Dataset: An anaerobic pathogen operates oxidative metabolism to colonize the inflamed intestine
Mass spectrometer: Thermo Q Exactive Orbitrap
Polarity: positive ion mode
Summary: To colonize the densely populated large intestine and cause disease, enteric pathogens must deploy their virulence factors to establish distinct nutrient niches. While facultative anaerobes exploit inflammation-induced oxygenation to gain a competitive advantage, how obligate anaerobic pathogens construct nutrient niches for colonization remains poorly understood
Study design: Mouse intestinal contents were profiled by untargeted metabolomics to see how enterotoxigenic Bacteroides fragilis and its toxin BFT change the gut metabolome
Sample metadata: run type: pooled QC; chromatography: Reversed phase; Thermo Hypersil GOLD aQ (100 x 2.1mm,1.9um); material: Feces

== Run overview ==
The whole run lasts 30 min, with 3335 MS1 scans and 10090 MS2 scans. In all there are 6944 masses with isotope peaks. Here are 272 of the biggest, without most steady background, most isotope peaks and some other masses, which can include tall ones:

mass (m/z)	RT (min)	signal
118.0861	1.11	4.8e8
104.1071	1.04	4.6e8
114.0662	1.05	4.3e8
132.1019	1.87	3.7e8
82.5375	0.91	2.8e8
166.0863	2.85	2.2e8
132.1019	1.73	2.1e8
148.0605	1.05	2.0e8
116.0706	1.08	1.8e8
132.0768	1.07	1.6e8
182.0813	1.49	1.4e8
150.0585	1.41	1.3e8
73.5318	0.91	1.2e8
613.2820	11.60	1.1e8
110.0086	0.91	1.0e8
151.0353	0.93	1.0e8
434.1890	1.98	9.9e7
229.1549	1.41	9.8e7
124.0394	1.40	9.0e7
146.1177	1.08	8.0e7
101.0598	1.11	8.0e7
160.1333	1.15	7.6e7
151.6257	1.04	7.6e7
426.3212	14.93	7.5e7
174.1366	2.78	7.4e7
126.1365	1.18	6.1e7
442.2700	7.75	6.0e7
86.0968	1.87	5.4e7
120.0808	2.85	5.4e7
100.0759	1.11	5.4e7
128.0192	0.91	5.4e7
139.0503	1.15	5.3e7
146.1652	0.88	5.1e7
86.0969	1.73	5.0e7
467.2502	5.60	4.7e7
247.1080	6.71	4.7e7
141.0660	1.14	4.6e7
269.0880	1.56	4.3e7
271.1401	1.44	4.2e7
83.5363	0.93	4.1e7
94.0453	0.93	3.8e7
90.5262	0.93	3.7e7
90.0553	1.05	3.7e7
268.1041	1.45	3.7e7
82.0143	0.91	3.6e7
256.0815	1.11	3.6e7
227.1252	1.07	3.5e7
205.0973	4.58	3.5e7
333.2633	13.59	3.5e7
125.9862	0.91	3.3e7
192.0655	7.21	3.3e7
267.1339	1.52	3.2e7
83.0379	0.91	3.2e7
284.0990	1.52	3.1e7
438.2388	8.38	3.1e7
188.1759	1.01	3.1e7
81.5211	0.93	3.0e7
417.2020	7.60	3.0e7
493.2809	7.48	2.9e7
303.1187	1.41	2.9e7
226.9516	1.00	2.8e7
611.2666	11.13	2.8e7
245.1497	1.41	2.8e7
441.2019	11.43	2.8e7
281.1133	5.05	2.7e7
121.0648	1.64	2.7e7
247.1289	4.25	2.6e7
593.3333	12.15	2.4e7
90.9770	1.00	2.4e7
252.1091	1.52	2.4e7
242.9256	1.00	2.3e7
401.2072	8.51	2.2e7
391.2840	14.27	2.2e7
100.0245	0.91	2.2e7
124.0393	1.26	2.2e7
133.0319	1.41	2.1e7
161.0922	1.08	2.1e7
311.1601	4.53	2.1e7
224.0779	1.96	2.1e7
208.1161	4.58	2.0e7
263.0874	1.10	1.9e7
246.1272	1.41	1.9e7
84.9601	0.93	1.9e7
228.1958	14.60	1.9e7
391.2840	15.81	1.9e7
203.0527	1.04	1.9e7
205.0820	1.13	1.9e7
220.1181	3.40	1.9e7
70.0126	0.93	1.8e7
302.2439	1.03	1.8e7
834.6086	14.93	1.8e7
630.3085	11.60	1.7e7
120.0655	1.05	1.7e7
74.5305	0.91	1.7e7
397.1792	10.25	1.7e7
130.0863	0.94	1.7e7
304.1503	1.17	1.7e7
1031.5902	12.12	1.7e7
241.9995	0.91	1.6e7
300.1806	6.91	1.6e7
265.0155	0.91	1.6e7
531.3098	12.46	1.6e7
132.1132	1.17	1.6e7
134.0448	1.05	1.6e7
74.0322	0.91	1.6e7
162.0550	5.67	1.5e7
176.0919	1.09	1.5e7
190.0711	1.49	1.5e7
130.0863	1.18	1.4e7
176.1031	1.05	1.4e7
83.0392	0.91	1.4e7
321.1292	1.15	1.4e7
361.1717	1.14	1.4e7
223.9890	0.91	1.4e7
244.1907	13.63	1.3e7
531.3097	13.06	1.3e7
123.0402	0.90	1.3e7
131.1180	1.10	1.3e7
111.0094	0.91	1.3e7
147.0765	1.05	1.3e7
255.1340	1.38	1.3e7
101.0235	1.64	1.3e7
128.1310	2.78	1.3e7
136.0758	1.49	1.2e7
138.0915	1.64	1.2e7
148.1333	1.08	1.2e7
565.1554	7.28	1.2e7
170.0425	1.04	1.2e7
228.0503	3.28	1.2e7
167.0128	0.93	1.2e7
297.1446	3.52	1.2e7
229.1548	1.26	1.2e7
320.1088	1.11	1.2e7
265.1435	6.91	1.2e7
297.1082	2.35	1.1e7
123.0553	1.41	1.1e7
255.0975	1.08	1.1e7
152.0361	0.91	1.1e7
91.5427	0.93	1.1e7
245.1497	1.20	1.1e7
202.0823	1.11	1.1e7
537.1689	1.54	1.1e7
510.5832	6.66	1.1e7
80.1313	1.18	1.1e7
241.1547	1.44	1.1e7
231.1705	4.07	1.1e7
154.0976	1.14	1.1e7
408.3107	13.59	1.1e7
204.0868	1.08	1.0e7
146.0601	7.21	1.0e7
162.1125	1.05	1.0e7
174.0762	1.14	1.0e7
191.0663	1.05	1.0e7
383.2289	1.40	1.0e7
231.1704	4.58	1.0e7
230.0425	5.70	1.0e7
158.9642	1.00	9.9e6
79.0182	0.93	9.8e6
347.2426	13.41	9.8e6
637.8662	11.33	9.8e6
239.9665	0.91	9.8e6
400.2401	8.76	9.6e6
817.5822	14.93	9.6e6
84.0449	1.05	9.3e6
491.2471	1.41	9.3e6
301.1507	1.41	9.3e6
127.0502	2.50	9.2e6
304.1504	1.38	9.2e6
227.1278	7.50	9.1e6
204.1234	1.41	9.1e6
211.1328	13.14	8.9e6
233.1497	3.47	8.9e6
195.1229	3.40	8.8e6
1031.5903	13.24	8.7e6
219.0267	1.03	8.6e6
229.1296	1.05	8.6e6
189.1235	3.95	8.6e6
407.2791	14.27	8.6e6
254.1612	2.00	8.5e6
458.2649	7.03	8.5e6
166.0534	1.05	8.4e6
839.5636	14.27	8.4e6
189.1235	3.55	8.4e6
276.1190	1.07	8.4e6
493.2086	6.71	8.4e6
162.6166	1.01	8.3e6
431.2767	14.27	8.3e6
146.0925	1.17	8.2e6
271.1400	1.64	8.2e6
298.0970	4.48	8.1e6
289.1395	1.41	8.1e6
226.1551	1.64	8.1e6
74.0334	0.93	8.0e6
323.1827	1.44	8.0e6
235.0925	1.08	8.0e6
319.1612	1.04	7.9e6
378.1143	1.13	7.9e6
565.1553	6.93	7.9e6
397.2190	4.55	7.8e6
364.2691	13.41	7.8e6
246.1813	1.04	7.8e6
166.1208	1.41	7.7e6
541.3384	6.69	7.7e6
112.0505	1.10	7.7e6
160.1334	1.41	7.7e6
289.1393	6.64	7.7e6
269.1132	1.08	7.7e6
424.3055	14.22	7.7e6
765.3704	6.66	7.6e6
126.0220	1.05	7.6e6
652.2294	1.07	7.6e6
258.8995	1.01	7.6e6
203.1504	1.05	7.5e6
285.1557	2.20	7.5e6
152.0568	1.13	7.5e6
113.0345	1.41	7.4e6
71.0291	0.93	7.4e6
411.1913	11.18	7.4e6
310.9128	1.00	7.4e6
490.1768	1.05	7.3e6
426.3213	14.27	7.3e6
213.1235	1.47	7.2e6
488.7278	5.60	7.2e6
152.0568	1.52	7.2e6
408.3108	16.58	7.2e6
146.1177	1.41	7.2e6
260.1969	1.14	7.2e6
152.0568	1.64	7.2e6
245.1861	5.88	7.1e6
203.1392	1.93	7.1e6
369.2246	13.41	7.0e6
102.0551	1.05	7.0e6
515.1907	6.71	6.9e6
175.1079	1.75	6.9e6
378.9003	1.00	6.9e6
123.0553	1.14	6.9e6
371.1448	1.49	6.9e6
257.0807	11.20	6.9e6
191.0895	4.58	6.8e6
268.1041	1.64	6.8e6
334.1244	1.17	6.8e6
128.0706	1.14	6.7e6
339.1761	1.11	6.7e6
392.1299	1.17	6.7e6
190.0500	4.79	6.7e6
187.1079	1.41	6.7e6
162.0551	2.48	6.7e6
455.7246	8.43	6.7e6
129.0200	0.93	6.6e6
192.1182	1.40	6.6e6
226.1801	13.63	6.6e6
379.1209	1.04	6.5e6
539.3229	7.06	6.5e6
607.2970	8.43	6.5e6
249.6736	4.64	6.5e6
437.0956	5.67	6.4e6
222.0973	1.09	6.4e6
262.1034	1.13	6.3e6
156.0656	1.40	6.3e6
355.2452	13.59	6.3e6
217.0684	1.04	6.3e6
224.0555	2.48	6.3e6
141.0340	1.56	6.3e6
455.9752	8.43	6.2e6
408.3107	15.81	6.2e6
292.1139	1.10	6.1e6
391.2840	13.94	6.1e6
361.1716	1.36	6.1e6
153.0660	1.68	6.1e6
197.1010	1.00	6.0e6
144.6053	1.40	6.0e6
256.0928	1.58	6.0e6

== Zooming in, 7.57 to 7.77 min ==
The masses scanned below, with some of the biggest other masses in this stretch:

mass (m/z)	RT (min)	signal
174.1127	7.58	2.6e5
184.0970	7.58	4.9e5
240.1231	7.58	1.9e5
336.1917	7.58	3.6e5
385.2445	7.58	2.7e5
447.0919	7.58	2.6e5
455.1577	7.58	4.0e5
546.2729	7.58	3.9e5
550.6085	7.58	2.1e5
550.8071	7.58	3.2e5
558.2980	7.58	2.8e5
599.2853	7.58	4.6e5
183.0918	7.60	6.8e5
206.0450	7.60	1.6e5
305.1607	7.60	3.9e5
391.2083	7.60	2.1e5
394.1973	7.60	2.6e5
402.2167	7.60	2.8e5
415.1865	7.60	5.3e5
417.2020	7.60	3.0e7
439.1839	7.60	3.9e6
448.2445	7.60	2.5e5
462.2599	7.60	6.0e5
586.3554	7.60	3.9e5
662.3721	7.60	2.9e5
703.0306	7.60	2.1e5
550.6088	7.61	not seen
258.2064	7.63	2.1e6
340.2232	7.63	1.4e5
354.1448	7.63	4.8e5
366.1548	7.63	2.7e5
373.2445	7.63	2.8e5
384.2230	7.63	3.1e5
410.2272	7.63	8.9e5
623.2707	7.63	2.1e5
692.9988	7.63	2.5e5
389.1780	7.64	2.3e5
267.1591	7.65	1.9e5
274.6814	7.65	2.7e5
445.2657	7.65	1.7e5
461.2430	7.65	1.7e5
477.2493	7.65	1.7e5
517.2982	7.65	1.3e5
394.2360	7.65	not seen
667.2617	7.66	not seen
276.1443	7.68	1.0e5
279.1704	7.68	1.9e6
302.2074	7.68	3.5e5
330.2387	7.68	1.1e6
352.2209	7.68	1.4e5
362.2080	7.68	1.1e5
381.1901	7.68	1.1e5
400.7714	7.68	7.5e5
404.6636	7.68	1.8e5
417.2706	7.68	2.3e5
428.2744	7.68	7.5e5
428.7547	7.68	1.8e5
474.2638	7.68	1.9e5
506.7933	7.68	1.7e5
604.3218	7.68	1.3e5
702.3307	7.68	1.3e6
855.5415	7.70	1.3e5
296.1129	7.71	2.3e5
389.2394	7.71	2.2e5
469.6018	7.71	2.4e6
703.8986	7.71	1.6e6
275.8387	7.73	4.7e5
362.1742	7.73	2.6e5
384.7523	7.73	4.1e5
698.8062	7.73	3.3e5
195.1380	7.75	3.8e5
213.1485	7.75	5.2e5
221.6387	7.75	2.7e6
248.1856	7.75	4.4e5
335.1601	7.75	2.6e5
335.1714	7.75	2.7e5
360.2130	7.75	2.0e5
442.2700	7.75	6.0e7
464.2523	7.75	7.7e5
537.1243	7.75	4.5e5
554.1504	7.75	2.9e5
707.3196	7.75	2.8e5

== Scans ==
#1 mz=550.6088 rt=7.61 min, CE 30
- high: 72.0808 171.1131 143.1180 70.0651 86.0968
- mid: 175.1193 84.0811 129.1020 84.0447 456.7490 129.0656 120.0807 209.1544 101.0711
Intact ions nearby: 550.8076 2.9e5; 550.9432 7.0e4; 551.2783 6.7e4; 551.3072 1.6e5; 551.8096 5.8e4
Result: Low-mass fragments fit 171.1131 C8H15N2O2+, 143.1180 C7H15N2O+, 129.1020 C6H13N2O+, 129.0656 C5H9N2O2+, 120.0807 C8H10N+, 101.0711 C4H9N2O+, 86.0968 C5H12N+, 84.0811 C5H10N+, 84.0447 C4H6NO+, 72.0808 C4H10N+, 70.0651 C4H8N+. Often a marker: 86.0968 (leucine or isoleucine immonium), 84.0811 (lysine or pipecolate immonium), 70.0651 (proline immonium); isomers are possible. No confident formula. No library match.

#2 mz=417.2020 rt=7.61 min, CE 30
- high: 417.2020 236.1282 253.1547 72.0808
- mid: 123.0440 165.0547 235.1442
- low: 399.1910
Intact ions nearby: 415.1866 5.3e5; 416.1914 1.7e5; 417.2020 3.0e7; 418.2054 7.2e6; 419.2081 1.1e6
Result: The ion is C22H29N2O6+. Likely class: Phenols.
Assigned peaks:
  72.0808 = C4H10N+
  123.0440 = C7H7O2+
  165.0547 = C9H9O3+
  235.1442 = C13H19N2O2+ (C9H10O4 lost)
  236.1282 = C13H18NO3+ (C9H11NO3 lost)
  253.1547 = C13H21N2O3+ (C9H8O3 lost)
  417.2020 = C22H29N2O6+ (precursor)

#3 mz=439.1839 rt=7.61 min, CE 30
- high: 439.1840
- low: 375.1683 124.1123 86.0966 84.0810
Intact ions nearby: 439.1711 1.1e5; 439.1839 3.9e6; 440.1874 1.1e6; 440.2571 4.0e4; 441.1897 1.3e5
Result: Appears at about the same time as scan 2, and the two masses fit one molecule, C22H28N2O6, as [M+H]+ there and [M+Na]+ here. So this ion is probably C22H28N2NaO6+.
Assigned peaks:
  84.0810 = C5H10N+
  86.0966 = C5H12N+
  124.1123 = C8H14N+
  375.1683 = C21H24N2NaO3+ (CH2O2 + H2O lost)
  439.1840 = C22H28N2NaO6+ (precursor)

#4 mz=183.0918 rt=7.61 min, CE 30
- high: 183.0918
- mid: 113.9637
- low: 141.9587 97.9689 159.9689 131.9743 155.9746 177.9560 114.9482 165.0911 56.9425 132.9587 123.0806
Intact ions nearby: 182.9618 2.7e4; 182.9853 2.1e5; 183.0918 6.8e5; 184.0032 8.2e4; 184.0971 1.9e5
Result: Best ion formula, uncertain: C12H11N2+. The call may need more than this one scan.

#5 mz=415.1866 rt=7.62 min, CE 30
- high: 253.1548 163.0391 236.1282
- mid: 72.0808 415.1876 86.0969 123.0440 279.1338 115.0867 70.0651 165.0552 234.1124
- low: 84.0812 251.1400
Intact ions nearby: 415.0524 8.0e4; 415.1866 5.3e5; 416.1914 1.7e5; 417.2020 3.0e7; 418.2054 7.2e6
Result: C22H27N2O6+; most likely C22H26N2O6 as [M+H]+. No structure assigned.
Assigned peaks:
  70.0651 = C4H8N+
  72.0808 = C4H10N+
  86.0969 = C5H12N+
  115.0867 = C5H11N2O+
  123.0440 = C7H7O2+
  163.0391 = C9H7O3+
  165.0552 = C9H9O3+
  234.1124 = C13H16NO3+ (C9H11NO3 lost)
  236.1282 = C13H18NO3+ (C9H9NO3 lost)
  253.1548 = C13H21N2O3+ (C9H6O3 lost)
  279.1338 = C14H19N2O4+ (C8H8O2 lost)
  415.1876 = C22H27N2O6+ (precursor)
Ranked candidates for C22H26N2O6 [M+H]+:
  O=C(C=Cc1ccc(O)c(O)c1)NCCCCNC(=O)CCc1ccc(O)c(O)c1 (in silico), p=22%
  none of these, p=78%

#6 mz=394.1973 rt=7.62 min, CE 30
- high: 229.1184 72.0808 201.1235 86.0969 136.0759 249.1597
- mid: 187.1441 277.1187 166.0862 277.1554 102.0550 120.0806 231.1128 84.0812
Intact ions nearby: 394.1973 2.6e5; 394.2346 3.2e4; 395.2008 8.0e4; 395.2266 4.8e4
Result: [M+H]+ of C19H27N3O6; a weak lead is Val-Glu-Phe, CC(C)C(N)C(=O)NC(CCC(=O)O)C(=O)NC(Cc1ccccc1)C(=O)O or something close to it.
Assigned peaks:
  72.0808 = C4H10N+
  84.0812 = C5H10N+
  86.0969 = C5H12N+
  102.0550 = C4H8NO2+
  120.0806 = C8H10N+
  136.0759 = C8H10NO+
  166.0862 = C9H12NO2+
  187.1441 = C9H19N2O2+
  201.1235 = C9H17N2O3+ (C10H11NO3 lost)
  229.1184 = C10H17N2O4+ (C9H11NO2 lost)
  231.1128 = C13H15N2O2+ (C6H13NO4 lost)
  249.1597 = C14H21N2O2+ (C5H7NO4 lost)
  277.1187 = C14H17N2O4+ (C5H11NO2 lost)
  277.1554 = C15H21N2O3+ (C4H7NO3 lost)

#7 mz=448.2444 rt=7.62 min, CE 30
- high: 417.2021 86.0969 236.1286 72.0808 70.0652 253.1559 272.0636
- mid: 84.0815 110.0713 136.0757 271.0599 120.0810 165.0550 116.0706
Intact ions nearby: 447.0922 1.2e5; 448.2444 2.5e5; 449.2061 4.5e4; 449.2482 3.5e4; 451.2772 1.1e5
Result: Precursor loses CH5N to 417.2021. Low-mass fragments fit 136.0757 C8H10NO+, 120.0810 C8H10N+, 116.0706 C5H10NO2+, 110.0713 C5H8N3+, 86.0969 C5H12N+, 72.0808 C4H10N+, 70.0652 C4H8N+. Often a marker: 136.0757 (tyrosine immonium), 110.0713 (histidine immonium), 86.0969 (leucine or isoleucine immonium); isomers are possible. No confident formula. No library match.

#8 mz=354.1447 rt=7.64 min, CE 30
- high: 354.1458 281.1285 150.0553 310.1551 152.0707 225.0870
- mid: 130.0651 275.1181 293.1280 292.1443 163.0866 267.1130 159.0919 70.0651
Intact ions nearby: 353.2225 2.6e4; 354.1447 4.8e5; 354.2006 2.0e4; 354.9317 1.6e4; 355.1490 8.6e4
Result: C19H20N3O4+; most likely C19H19N3O4 as [M+H]+. No structure assigned.
Assigned peaks:
  70.0651 = C4H8N+
  130.0651 = C9H8N+
  150.0553 = C8H8NO2+
  152.0707 = C8H10NO2+
  159.0919 = C10H11N2+ (C9H9NO4 lost)
  163.0866 = C9H11N2O+ (C10H9NO3 lost)
  225.0870 = C10H13N2O4+ (C9H7N lost)
  267.1130 = C16H15N2O2+ (C3H5NO2 lost)
  275.1181 = C18H15N2O+ (CH5NO3 lost)
  281.1285 = C17H17N2O2+ (C2H3NO2 lost)
  292.1443 = C18H18N3O+ (CH2O3 lost)
  293.1280 = C18H17N2O2+ (CH3NO2 lost)
  310.1551 = C18H20N3O2+ (CO2 lost)
  354.1458 = C19H20N3O4+ (precursor)
Ranked candidates for C19H19N3O4 [M+H]+:
  Cc1ncc(CO)c(C2NC(C(=O)O)Cc3c2[nH]c2ccccc32)c1O, p=36%
  Cc1ncc(CO)c(C=NC(Cc2c[nH]c3ccccc23)C(=O)O)c1O, p=9%
  O=C(O)C1=CC(=CC=NC(Cc2c[nH]c3ccccc23)C(=O)O)CCN1, p=3%
  none of these, p=52%

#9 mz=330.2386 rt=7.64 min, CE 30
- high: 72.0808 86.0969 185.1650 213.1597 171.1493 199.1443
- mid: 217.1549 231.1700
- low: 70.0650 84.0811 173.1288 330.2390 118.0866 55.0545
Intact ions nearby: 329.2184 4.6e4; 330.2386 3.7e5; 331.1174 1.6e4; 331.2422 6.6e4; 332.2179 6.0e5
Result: [M+H]+ of C16H31N3O4; a weak lead is Val-Val-Ile, CCC(C)C(NC(=O)C(NC(=O)C(N)C(C)C)C(C)C)C(=O)O or something close to it.
Assigned peaks:
  70.0650 = C4H8N+
  72.0808 = C4H10N+
  84.0811 = C5H10N+
  86.0969 = C5H12N+
  171.1493 = C9H19N2O+ (C7H13NO3 lost)
  173.1288 = C8H17N2O2+ (C8H15NO2 lost)
  185.1650 = C10H21N2O+ (C6H11NO3 lost)
  199.1443 = C10H19N2O2+ (C6H13NO2 lost)
  213.1597 = C11H21N2O2+ (C5H11NO2 lost)
  217.1549 = C10H21N2O3+ (C6H11NO lost)
  231.1700 = C11H23N2O3+ (C5H9NO lost)
  330.2390 = C16H32N3O4+ (precursor)
Ranked candidates for C16H31N3O4 [M+H]+:
  Val-Val-Ile, CCC(C)C(NC(=O)C(NC(=O)C(N)C(C)C)C(C)C)C(=O)O, p=21%
  Val-Ile-Val, CCC(C)C(NC(=O)C(N)C(C)C)C(=O)NC(C(=O)O)C(C)C, p=13%
  none of these, p=66%

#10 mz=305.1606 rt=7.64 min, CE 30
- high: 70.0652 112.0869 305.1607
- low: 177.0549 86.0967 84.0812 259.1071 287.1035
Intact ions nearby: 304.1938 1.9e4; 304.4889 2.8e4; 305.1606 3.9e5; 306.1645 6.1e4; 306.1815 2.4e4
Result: Best ion formula, uncertain: C15H21N4O3+.
Assigned peaks:
  70.0652 = C4H8N+
  112.0869 = C5H10N3+ (C10H11NO3 lost)
  305.1607 = C15H21N4O3+ (precursor)
Ranked candidates for C15H20N4O3 [M+H]+:
  COc1cc(C=CC(=O)NC2CCCN2C(=N)N)ccc1O (in silico), p=13%
  none of these, p=87%

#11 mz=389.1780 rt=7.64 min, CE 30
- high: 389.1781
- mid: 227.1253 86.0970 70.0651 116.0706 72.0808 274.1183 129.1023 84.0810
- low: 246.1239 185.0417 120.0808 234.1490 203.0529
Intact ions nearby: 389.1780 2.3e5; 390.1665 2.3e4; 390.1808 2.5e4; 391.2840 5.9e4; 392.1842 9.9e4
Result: Precursor loses C6H10O5 to 227.1253. Low-mass fragments fit 129.1023 C6H13N2O+, 120.0808 C8H10N+, 116.0706 C5H10NO2+, 86.0970 C5H12N+, 84.0810 C5H10N+, 72.0808 C4H10N+, 70.0651 C4H8N+. Often a marker: 120.0808 (phenylalanine immonium), 86.0970 (leucine or isoleucine immonium), 84.0810 (lysine or pipecolate immonium); isomers are possible. No confident formula. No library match.

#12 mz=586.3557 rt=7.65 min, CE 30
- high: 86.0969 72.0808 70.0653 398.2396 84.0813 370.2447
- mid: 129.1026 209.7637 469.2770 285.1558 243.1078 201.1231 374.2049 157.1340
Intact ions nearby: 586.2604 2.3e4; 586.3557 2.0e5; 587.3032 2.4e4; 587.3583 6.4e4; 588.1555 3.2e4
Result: [M+H]+ of C26H47N7O8; a weak lead is CC(C)CC(NC(=O)C(C)NC(=O)C(C)N)C(=O)NC(C(=O)NCC(=O)NCC(=O)NC(C(=O)O)C(C)C)C(C)C or something close to it.
Assigned peaks:
  70.0653 = C4H8N+
  72.0808 = C4H10N+
  84.0813 = C5H10N+
  86.0969 = C5H12N+
  129.1026 = C6H13N2O+
  157.1340 = C8H17N2O+
  201.1231 = C9H17N2O3+
  243.1078 = C8H19O8+
  285.1558 = C12H21N4O4+
  398.2396 = C18H32N5O5+ (C8H16N2O3 lost)
  469.2770 = C21H37N6O6+ (C5H11NO2 lost)

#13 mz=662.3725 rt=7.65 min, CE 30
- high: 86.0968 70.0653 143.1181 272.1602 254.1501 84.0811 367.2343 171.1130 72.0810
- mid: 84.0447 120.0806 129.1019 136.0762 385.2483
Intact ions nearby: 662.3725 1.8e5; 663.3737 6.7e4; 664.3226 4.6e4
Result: Best ion formula, uncertain: C28H52N7O11+.
Assigned peaks:
  70.0653 = C4H8N+
  72.0810 = C4H10N+
  84.0447 = C4H6NO+
  84.0811 = C5H10N+
  86.0968 = C5H12N+
  120.0806 = C8H10N+
  129.1019 = C6H13N2O+
  136.0762 = C8H10NO+
  143.1181 = C7H15N2O+
  171.1130 = C8H15N2O2+
  254.1501 = C12H20N3O3+
  272.1602 = C12H22N3O4+

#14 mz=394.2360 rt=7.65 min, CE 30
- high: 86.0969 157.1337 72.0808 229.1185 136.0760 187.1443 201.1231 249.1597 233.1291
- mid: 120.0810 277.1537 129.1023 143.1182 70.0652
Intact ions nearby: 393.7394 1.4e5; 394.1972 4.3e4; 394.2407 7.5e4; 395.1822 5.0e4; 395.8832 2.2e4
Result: Low-mass fragments fit 157.1337 C8H17N2O+, 143.1182 C7H15N2O+, 136.0760 C8H10NO+, 129.1023 C6H13N2O+, 120.0810 C8H10N+, 86.0969 C5H12N+, 72.0808 C4H10N+, 70.0652 C4H8N+. Often a marker: 136.0760 (tyrosine immonium), 120.0810 (phenylalanine immonium), 86.0969 (leucine or isoleucine immonium); isomers are possible. No confident formula. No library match.

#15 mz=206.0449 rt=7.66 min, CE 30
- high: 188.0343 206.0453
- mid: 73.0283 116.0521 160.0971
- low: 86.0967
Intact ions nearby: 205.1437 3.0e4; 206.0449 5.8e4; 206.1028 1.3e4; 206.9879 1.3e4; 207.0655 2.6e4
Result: C10H8NO4+; most likely C10H7NO4 as [M+H]+. No structure assigned.
Assigned peaks:
  188.0343 = C10H6NO3+ (H2O lost)
  206.0453 = C10H8NO4+ (precursor)
Ranked candidates for C10H7NO4 [M+H]+:
  7-hydroxy-4-oxo-1H-quinoline-3-carboxylic acid, O=C(O)c1c[nH]c2cc(O)ccc2c1=O, p=26%
  2H-isoindole-1,3-dicarboxylic acid, O=C(O)c1[nH]c(C(=O)O)c2ccccc12, p=5%
  9-hydroxy-4-oxoquinolizine-3-carboxylic acid, O=C(O)c1ccc2c(O)cccn2c1=O, p=3%
  none of these, p=66%

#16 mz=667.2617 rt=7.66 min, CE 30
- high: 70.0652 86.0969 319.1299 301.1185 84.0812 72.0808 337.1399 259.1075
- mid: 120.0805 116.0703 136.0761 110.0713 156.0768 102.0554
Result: Low-mass fragments fit 156.0768 C6H10N3O2+, 136.0761 C8H10NO+, 120.0805 C8H10N+, 116.0703 C5H10NO2+, 110.0713 C5H8N3+, 102.0554 C4H8NO2+, 86.0969 C5H12N+, 84.0812 C5H10N+, 72.0808 C4H10N+, 70.0652 C4H8N+. Often a marker: 136.0761 (tyrosine immonium), 120.0805 (phenylalanine immonium), 110.0713 (histidine immonium); isomers are possible. No confident formula. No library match.

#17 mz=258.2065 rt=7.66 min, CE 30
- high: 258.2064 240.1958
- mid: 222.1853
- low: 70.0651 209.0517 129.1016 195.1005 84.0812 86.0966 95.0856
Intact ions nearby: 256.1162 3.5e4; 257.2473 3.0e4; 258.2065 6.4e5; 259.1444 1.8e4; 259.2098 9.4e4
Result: C14H28NO3+; most likely C14H27NO3 as [M+H]+. No structure assigned.
Assigned peaks:
  70.0651 = C4H8N+ (C10H20O3 lost)
  222.1853 = C14H24NO+ (2 H2O lost)
  240.1958 = C14H26NO2+ (H2O lost)
  258.2064 = C14H28NO3+ (precursor)
Ranked candidates for C14H27NO3 [M+H]+:
  CC1NC(CCCCCCCC(=O)O)CCC1O, p=21%
  none of these, p=79%

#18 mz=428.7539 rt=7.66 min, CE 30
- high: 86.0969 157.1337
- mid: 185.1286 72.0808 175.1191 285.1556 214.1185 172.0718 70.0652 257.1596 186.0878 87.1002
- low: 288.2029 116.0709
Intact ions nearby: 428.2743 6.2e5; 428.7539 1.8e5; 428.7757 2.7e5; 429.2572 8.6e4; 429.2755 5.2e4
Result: Low-mass fragments fit 172.0718 C6H10N3O3+, 157.1337 C8H17N2O+, 86.0969 C5H12N+, 72.0808 C4H10N+, 70.0652 C4H8N+. Often a marker: 86.0969 (leucine or isoleucine immonium); isomers are possible. No confident formula. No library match. The spectrum may be mixed.

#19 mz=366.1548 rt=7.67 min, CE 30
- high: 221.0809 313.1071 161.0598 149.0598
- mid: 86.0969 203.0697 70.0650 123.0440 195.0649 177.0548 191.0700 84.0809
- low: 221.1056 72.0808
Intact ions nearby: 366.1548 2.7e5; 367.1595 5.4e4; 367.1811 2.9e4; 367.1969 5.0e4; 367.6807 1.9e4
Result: The ion is C18H24NO7+.
Assigned peaks:
  123.0440 = C7H7O2+
  149.0598 = C9H9O2+
  161.0598 = C10H9O2+
  177.0548 = C10H9O3+ (C8H15NO4 lost)
  191.0700 = C11H11O3+ (C7H13NO4 lost)
  195.0649 = C10H11O4+ (C8H13NO3 lost)
  203.0697 = C12H11O3+ (C6H13NO4 lost)
  221.0809 = C12H13O4+ (C6H11NO3 lost)
  313.1071 = C18H17O5+ (2 H2O + NH3 lost)

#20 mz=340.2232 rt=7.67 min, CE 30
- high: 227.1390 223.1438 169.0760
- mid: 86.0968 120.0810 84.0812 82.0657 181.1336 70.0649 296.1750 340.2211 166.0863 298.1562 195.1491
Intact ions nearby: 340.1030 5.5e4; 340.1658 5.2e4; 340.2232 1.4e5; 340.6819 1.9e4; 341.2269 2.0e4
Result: C17H30N3O4+; most likely C17H29N3O4 as [M+H]+. No structure assigned.
Assigned peaks:
  70.0649 = C4H8N+
  82.0657 = C5H8N+
  84.0812 = C5H10N+
  86.0968 = C5H12N+
  120.0810 = C8H10N+
  166.0863 = C9H12NO2+ (C8H18N2O2 lost)
  169.0760 = C11H9N2+
  181.1336 = C10H17N2O+ (C7H13NO3 lost)
  195.1491 = C11H19N2O+ (C6H11NO3 lost)
  223.1438 = C12H19N2O2+ (C5H11NO2 lost)
  227.1390 = C11H19N2O3+ (C6H11NO lost)
  340.2211 = C17H30N3O4+ (precursor)

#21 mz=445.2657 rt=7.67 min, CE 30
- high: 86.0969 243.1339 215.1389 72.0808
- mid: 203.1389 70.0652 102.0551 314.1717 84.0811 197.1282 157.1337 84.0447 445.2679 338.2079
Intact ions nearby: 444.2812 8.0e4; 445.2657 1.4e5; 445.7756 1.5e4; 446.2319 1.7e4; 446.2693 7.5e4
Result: Low-mass fragments fit 157.1337 C8H17N2O+, 102.0551 C4H8NO2+, 86.0969 C5H12N+, 84.0811 C5H10N+, 84.0447 C4H6NO+, 72.0808 C4H10N+, 70.0652 C4H8N+. Often a marker: 86.0969 (leucine or isoleucine immonium); isomers are possible. No confident formula. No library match.

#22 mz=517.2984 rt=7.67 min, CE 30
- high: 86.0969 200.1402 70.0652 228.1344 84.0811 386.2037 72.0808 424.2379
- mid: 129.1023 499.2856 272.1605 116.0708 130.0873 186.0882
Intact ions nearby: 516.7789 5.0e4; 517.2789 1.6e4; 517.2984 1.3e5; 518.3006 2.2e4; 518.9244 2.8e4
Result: Best ion formula, uncertain: C22H41N6O8+.
Assigned peaks:
  70.0652 = C4H8N+
  72.0808 = C4H10N+
  84.0811 = C5H10N+
  86.0969 = C5H12N+
  116.0708 = C5H10NO2+
  129.1023 = C6H13N2O+
  130.0873 = C6H12NO2+
  186.0882 = C7H12N3O3+
  200.1402 = C9H18N3O2+
  228.1344 = C10H18N3O3+
  272.1605 = C12H22N3O4+
  386.2037 = C16H28N5O6+ (C6H13NO2 lost)

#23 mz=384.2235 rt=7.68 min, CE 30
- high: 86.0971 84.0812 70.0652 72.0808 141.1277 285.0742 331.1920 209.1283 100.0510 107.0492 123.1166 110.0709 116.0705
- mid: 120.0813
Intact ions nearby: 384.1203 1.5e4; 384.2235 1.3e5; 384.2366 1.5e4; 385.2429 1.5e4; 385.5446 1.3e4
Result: Low-mass fragments fit 141.1277 C9H17O+, 123.1166 C9H15+, 120.0813 C8H10N+, 116.0705 C5H10NO2+, 110.0709 C5H8N3+, 107.0492 C7H7O+, 100.0510 C3H6N3O+, 84.0812 C5H10N+, 72.0808 C4H10N+, 70.0652 C4H8N+. Often a marker: 120.0813 (phenylalanine immonium), 110.0709 (histidine immonium), 84.0812 (lysine or pipecolate immonium); isomers are possible. No confident formula. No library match.

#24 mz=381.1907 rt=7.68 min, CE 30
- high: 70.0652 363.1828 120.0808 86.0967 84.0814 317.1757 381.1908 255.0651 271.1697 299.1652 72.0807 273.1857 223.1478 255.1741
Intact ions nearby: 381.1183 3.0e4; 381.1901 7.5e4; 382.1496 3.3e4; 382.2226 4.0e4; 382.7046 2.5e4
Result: Precursor loses CH2O2 + H2O to 317.1757. Low-mass fragments fit 120.0808 C8H10N+, 86.0967 C5H12N+, 84.0814 C5H10N+, 72.0807 C4H10N+, 70.0652 C4H8N+. Often a marker: 120.0808 (phenylalanine immonium), 86.0967 (leucine or isoleucine immonium), 84.0814 (lysine or pipecolate immonium); isomers are possible. No confident formula. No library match.

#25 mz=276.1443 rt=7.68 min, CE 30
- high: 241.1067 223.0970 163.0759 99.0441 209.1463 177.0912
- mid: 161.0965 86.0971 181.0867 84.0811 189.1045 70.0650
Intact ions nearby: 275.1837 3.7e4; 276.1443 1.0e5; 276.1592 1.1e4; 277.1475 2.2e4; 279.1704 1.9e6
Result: The ion is C12H22NO6+.
Assigned peaks:
  99.0441 = C5H7O2+ (C7H15NO4 lost)
  161.0965 = C11H13O+
  163.0759 = C10H11O2+
  177.0912 = C11H13O2+
  181.0867 = C10H13O3+
  223.0970 = C12H15O4+ (2 H2O + NH3 lost)
  241.1067 = C12H17O5+ (H2O + NH3 lost)

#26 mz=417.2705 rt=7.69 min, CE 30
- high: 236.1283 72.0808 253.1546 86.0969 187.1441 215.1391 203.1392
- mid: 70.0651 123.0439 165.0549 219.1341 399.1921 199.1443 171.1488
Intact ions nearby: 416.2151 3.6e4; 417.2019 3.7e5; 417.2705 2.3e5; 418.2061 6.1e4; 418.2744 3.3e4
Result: Best ion formula, uncertain: C19H37N4O6+. The call may need more than this one scan. The spectrum may be mixed.
Assigned peaks:
  70.0651 = C4H8N+
  72.0808 = C4H10N+
  86.0969 = C5H12N+
  123.0439 = C7H7O2+
  165.0549 = C9H9O3+
  171.1488 = C9H19N2O+
  187.1441 = C9H19N2O2+
  199.1443 = C10H19N2O2+
  203.1392 = C9H19N2O3+
  215.1391 = C10H19N2O3+
  219.1341 = C9H19N2O4+ (C10H18N2O2 lost)
  253.1546 = C13H21N2O3+ (C6H16N2O3 lost)

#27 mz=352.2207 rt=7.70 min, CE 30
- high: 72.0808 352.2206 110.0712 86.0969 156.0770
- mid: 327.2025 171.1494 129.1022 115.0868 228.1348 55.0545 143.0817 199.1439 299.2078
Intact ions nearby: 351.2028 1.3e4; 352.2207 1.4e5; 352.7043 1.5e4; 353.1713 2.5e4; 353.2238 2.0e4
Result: Elutes with scan 9, and the two masses fit one molecule, C16H31N3O4, as [M+H]+ there and [M+Na]+ here. From this scan alone: [M+Na]+ of C16H31N3O4; a weak lead is Val-Leu-Val, CC(C)CC(NC(=O)C(N)C(C)C)C(=O)NC(C(=O)O)C(C)C or something close to it. Another ion of the same compound would help confirm this.
Assigned peaks:
  55.0545 = C4H7+
  72.0808 = C4H10N+
  86.0969 = C5H12N+
  110.0712 = C5H8N3+
  115.0868 = C5H11N2O+
  129.1022 = C6H13N2O+
  143.0817 = C6H11N2O2+
  156.0770 = C6H10N3O2+ (C10H21NaO2 lost)
  171.1494 = C9H19N2O+ (C7H12NNaO3 lost)
  199.1439 = C10H19N2O2+ (C6H12NNaO2 lost)
  228.1348 = C10H18N3O3+ (C6H13NaO lost)
  352.2206 = C16H31N3NaO4+ (precursor)

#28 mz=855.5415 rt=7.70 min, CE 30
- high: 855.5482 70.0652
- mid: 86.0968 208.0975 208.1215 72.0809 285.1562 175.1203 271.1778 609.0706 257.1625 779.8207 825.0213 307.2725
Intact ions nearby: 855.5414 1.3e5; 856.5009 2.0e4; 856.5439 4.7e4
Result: Low-mass fragments fit 86.0968 C5H12N+, 72.0809 C4H10N+, 70.0652 C4H8N+. Often a marker: 86.0968 (leucine or isoleucine immonium), 70.0652 (proline immonium); isomers are possible. No confident formula. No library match.

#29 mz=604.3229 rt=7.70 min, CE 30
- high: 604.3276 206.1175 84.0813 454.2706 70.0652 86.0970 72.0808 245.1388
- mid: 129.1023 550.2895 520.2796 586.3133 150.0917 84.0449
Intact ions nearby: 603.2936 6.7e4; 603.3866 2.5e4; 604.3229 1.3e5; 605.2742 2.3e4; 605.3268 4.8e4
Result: Precursor loses H2O to 586.3133. Candidate ion formulas, none certain: C31H46N3O9+ 0.71. Top candidate: [M+H]+ of C31H45N3O9. Under C31H46N3O9+: fragment formulas: 586.3133 C31H44N3O8+, 520.2796 C30H38N3O5+, 454.2706 C26H36N3O4+, 245.1388 C12H21O5+, 206.1175 C12H16NO2+, 150.0917 C9H12NO+, 129.1023 C6H13N2O+, 86.0970 C5H12N+, 84.0813 C5H10N+, 84.0449 C4H6NO+, 72.0808 C4H10N+, 70.0652 C4H8N+. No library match.

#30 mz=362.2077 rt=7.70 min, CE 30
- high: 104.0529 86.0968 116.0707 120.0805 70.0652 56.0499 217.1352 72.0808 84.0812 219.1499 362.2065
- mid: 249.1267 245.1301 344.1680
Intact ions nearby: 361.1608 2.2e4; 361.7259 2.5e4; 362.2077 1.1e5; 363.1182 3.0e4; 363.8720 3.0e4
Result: Low-mass fragments fit 120.0805 C8H10N+, 116.0707 C5H10NO2+, 86.0968 C5H12N+, 84.0812 C5H10N+, 72.0808 C4H10N+, 70.0652 C4H8N+, 56.0499 C3H6N+. Often a marker: 120.0805 (phenylalanine immonium), 86.0968 (leucine or isoleucine immonium), 84.0812 (lysine or pipecolate immonium); isomers are possible. No confident formula. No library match.

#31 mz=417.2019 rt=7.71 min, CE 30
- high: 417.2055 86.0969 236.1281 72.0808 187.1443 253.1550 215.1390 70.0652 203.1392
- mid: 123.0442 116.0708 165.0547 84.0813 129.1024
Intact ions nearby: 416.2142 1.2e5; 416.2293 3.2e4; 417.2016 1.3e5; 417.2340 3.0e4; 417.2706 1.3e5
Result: Elutes with scan 3, and the two masses fit one molecule, C22H28N2O6, as [M+Na]+ there and [M+H]+ here. Without that clue: Candidate ion formulas, none certain: C22H29N2O6+ 0.90. Top candidate: [M+H]+ of C22H28N2O6. Under C22H29N2O6+: peaks explained: 253.1550 C13H21N2O3+, 236.1281 C13H18NO3+, 215.1390 C10H19N2O3+, 203.1392 C9H19N2O3+, 187.1443 C9H19N2O2+, 165.0547 C9H9O3+, 129.1024 C6H13N2O+, 123.0442 C7H7O2+, 116.0708 C5H10NO2+, 86.0969 C5H12N+, 84.0813 C5H10N+, 72.0808 C4H10N+, 70.0652 C4H8N+. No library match. The spectrum may be mixed.

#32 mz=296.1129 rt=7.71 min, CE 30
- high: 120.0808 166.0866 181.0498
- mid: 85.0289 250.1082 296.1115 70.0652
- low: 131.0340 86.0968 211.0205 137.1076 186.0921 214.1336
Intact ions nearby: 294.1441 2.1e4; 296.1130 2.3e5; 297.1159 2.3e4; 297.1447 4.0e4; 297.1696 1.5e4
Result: C14H18NO6+; most likely C14H17NO6 as [M+H]+. No structure assigned.
Assigned peaks:
  70.0652 = C4H8N+
  85.0289 = C4H5O2+
  120.0808 = C8H10N+ (C6H8O6 lost)
  131.0340 = C5H7O4+ (C9H11NO2 lost)
  166.0866 = C9H12NO2+ (C5H6O4 lost)
  181.0498 = C9H9O4+ (C5H9NO2 lost)
  250.1082 = C13H16NO4+ (CH2O2 lost)
  296.1115 = C14H18NO6+ (precursor)
Ranked candidates for C14H17NO6 [M+H]+:
  O=C(CCC(O)C(=O)O)NC(Cc1ccccc1)C(=O)O (in silico), p=20%
  2-[[(1R)-1-carboxy-2-phenylethyl]amino]pentanedioic acid, O=C(O)CCC(NC(Cc1ccccc1)C(=O)O)C(=O)O, p=3%
  none of these, p=77%

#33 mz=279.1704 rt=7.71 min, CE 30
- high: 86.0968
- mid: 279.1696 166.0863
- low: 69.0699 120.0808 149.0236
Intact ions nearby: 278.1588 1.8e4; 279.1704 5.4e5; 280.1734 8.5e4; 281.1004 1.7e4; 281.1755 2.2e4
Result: Likely H-Leu-Phe-OH, CC(C)CC(N)C(=O)NC(Cc1ccccc1)C(=O)O or a close isomer (C15H22N2O3, [M+H]+).
Assigned peaks:
  86.0968 = C5H12N+ (C10H11NO3 lost)
  166.0863 = C9H12NO2+ (C6H11NO lost)
  279.1696 = C15H23N2O3+ (precursor)
Ranked candidates for C15H22N2O3 [M+H]+:
  H-Leu-Phe-OH, CC(C)CC(N)C(=O)NC(Cc1ccccc1)C(=O)O, p=26%
  H-Ile-Phe, CCC(C)C(N)C(=O)NC(Cc1ccccc1)C(=O)O, p=6%
  none of these, p=68%

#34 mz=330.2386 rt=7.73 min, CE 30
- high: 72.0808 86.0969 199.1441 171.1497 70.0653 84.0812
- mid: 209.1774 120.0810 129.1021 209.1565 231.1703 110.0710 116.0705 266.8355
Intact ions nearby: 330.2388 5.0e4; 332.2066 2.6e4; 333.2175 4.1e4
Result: C16H32N3O4+; most likely C16H31N3O4 as [M+H]+. No structure assigned.
Assigned peaks:
  70.0653 = C4H8N+
  72.0808 = C4H10N+
  84.0812 = C5H10N+
  86.0969 = C5H12N+
  110.0710 = C5H8N3+
  116.0705 = C5H10NO2+
  120.0810 = C8H10N+
  129.1021 = C6H13N2O+
  171.1497 = C9H19N2O+ (C7H13NO3 lost)
  199.1441 = C10H19N2O2+ (C6H13NO2 lost)
  231.1703 = C11H23N2O3+ (C5H9NO lost)
Ranked candidates for C16H31N3O4 [M+H]+:
  Val-Val-Ile, CCC(C)C(NC(=O)C(NC(=O)C(N)C(C)C)C(C)C)C(=O)O, p=11%
  none of these, p=89%

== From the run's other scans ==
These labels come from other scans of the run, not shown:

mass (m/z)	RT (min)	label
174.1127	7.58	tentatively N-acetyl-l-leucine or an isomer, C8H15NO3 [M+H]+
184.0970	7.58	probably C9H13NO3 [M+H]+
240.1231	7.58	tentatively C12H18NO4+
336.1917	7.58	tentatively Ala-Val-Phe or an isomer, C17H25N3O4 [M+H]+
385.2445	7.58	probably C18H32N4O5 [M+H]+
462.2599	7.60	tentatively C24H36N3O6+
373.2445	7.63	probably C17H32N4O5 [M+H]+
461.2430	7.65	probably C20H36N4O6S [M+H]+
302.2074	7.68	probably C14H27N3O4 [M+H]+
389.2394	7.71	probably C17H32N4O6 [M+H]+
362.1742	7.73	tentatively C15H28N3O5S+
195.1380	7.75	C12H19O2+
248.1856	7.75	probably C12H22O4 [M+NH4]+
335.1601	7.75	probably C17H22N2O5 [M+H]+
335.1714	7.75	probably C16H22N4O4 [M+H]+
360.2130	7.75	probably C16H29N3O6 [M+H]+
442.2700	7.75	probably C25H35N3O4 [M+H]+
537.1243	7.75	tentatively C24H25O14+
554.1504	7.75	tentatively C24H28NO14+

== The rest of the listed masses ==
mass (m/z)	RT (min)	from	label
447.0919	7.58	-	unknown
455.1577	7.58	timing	probably [M+K]+ of the molecule that gives 439.1839 (C22H28N2O6)
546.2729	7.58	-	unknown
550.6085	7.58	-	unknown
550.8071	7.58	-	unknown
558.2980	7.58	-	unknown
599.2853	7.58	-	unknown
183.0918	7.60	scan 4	tentatively C12H11N2+
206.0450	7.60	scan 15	probably C10H7NO4 [M+H]+
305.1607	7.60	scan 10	tentatively C15H21N4O3+
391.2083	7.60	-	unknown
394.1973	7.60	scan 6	tentatively Val-Glu-Phe or an isomer, C19H27N3O6 [M+H]+
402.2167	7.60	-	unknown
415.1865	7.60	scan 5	probably C22H26N2O6 [M+H]+
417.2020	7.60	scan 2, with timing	probably [M+H]+ of the molecule that gives 439.1839 (C22H28N2O6)
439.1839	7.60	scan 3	probably C22H28N2O6 [M+Na]+
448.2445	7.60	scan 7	unknown
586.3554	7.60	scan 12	tentatively CC(C)CC(NC(=O)C(C)NC(=O)C(C)N)C(=O)NC(C(=O)NCC(=O)NCC(=O)NC(C(=O)O)C(C)C)C(C)C or an isomer, C26H47N7O8 [M+H]+
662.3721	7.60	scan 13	tentatively C28H52N7O11+
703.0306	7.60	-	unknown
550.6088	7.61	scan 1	unknown
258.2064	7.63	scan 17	probably C14H27NO3 [M+H]+
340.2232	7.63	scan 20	probably C17H29N3O4 [M+H]+
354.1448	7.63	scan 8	probably C19H19N3O4 [M+H]+
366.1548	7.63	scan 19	C18H24NO7+
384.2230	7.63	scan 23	unknown
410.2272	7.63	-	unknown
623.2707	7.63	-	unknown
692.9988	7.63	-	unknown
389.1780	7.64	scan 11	unknown
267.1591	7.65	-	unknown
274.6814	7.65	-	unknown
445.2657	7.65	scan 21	unknown
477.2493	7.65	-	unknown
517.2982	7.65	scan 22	tentatively C22H41N6O8+
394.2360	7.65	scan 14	unknown
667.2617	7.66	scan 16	unknown
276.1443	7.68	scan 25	C12H22NO6+
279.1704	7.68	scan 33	likely H-Leu-Phe-OH or an isomer, C15H22N2O3 [M+H]+
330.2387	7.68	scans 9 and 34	tentatively Val-Val-Ile or an isomer, C16H31N3O4 [M+H]+
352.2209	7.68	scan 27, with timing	tentatively Val-Leu-Val or an isomer, C16H31N3O4 [M+Na]+, though it may just be [M+Na]+ of the molecule that gives 330.2387 (tentatively Val-Val-Ile or an isomer)
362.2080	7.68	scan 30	unknown
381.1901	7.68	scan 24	unknown
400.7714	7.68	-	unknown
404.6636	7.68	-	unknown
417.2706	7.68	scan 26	tentatively C19H37N4O6+ (the spectrum may be mixed)
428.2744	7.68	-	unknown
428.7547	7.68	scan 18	unknown
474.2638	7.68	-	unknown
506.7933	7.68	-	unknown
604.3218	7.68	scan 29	unknown
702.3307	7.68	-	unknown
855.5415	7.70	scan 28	unknown
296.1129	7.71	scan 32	probably C14H17NO6 [M+H]+
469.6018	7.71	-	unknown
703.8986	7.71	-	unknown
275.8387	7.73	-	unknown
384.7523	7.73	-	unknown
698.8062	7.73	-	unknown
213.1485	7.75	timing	probably [M+H-H2O]+ of the molecule that gives 248.1856 (C12H22O4)
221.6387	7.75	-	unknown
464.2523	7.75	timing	probably [M+Na]+ of the molecule that gives 442.2700 (C25H35N3O4)
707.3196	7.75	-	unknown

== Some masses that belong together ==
- At 7.60 min, 3 masses probably come from one molecule, C22H28N2O6: 439.1839 [M+Na]+, 417.2020 [M+H]+ and 455.1577 [M+K]+.
- At 7.75 min, 2 masses probably come from one molecule, C25H35N3O4: 442.2700 [M+H]+ and 464.2523 [M+Na]+.
- At 7.75 min, 2 masses probably come from one molecule, C12H22O4: 248.1856 [M+NH4]+ and 213.1485 [M+H-H2O]+.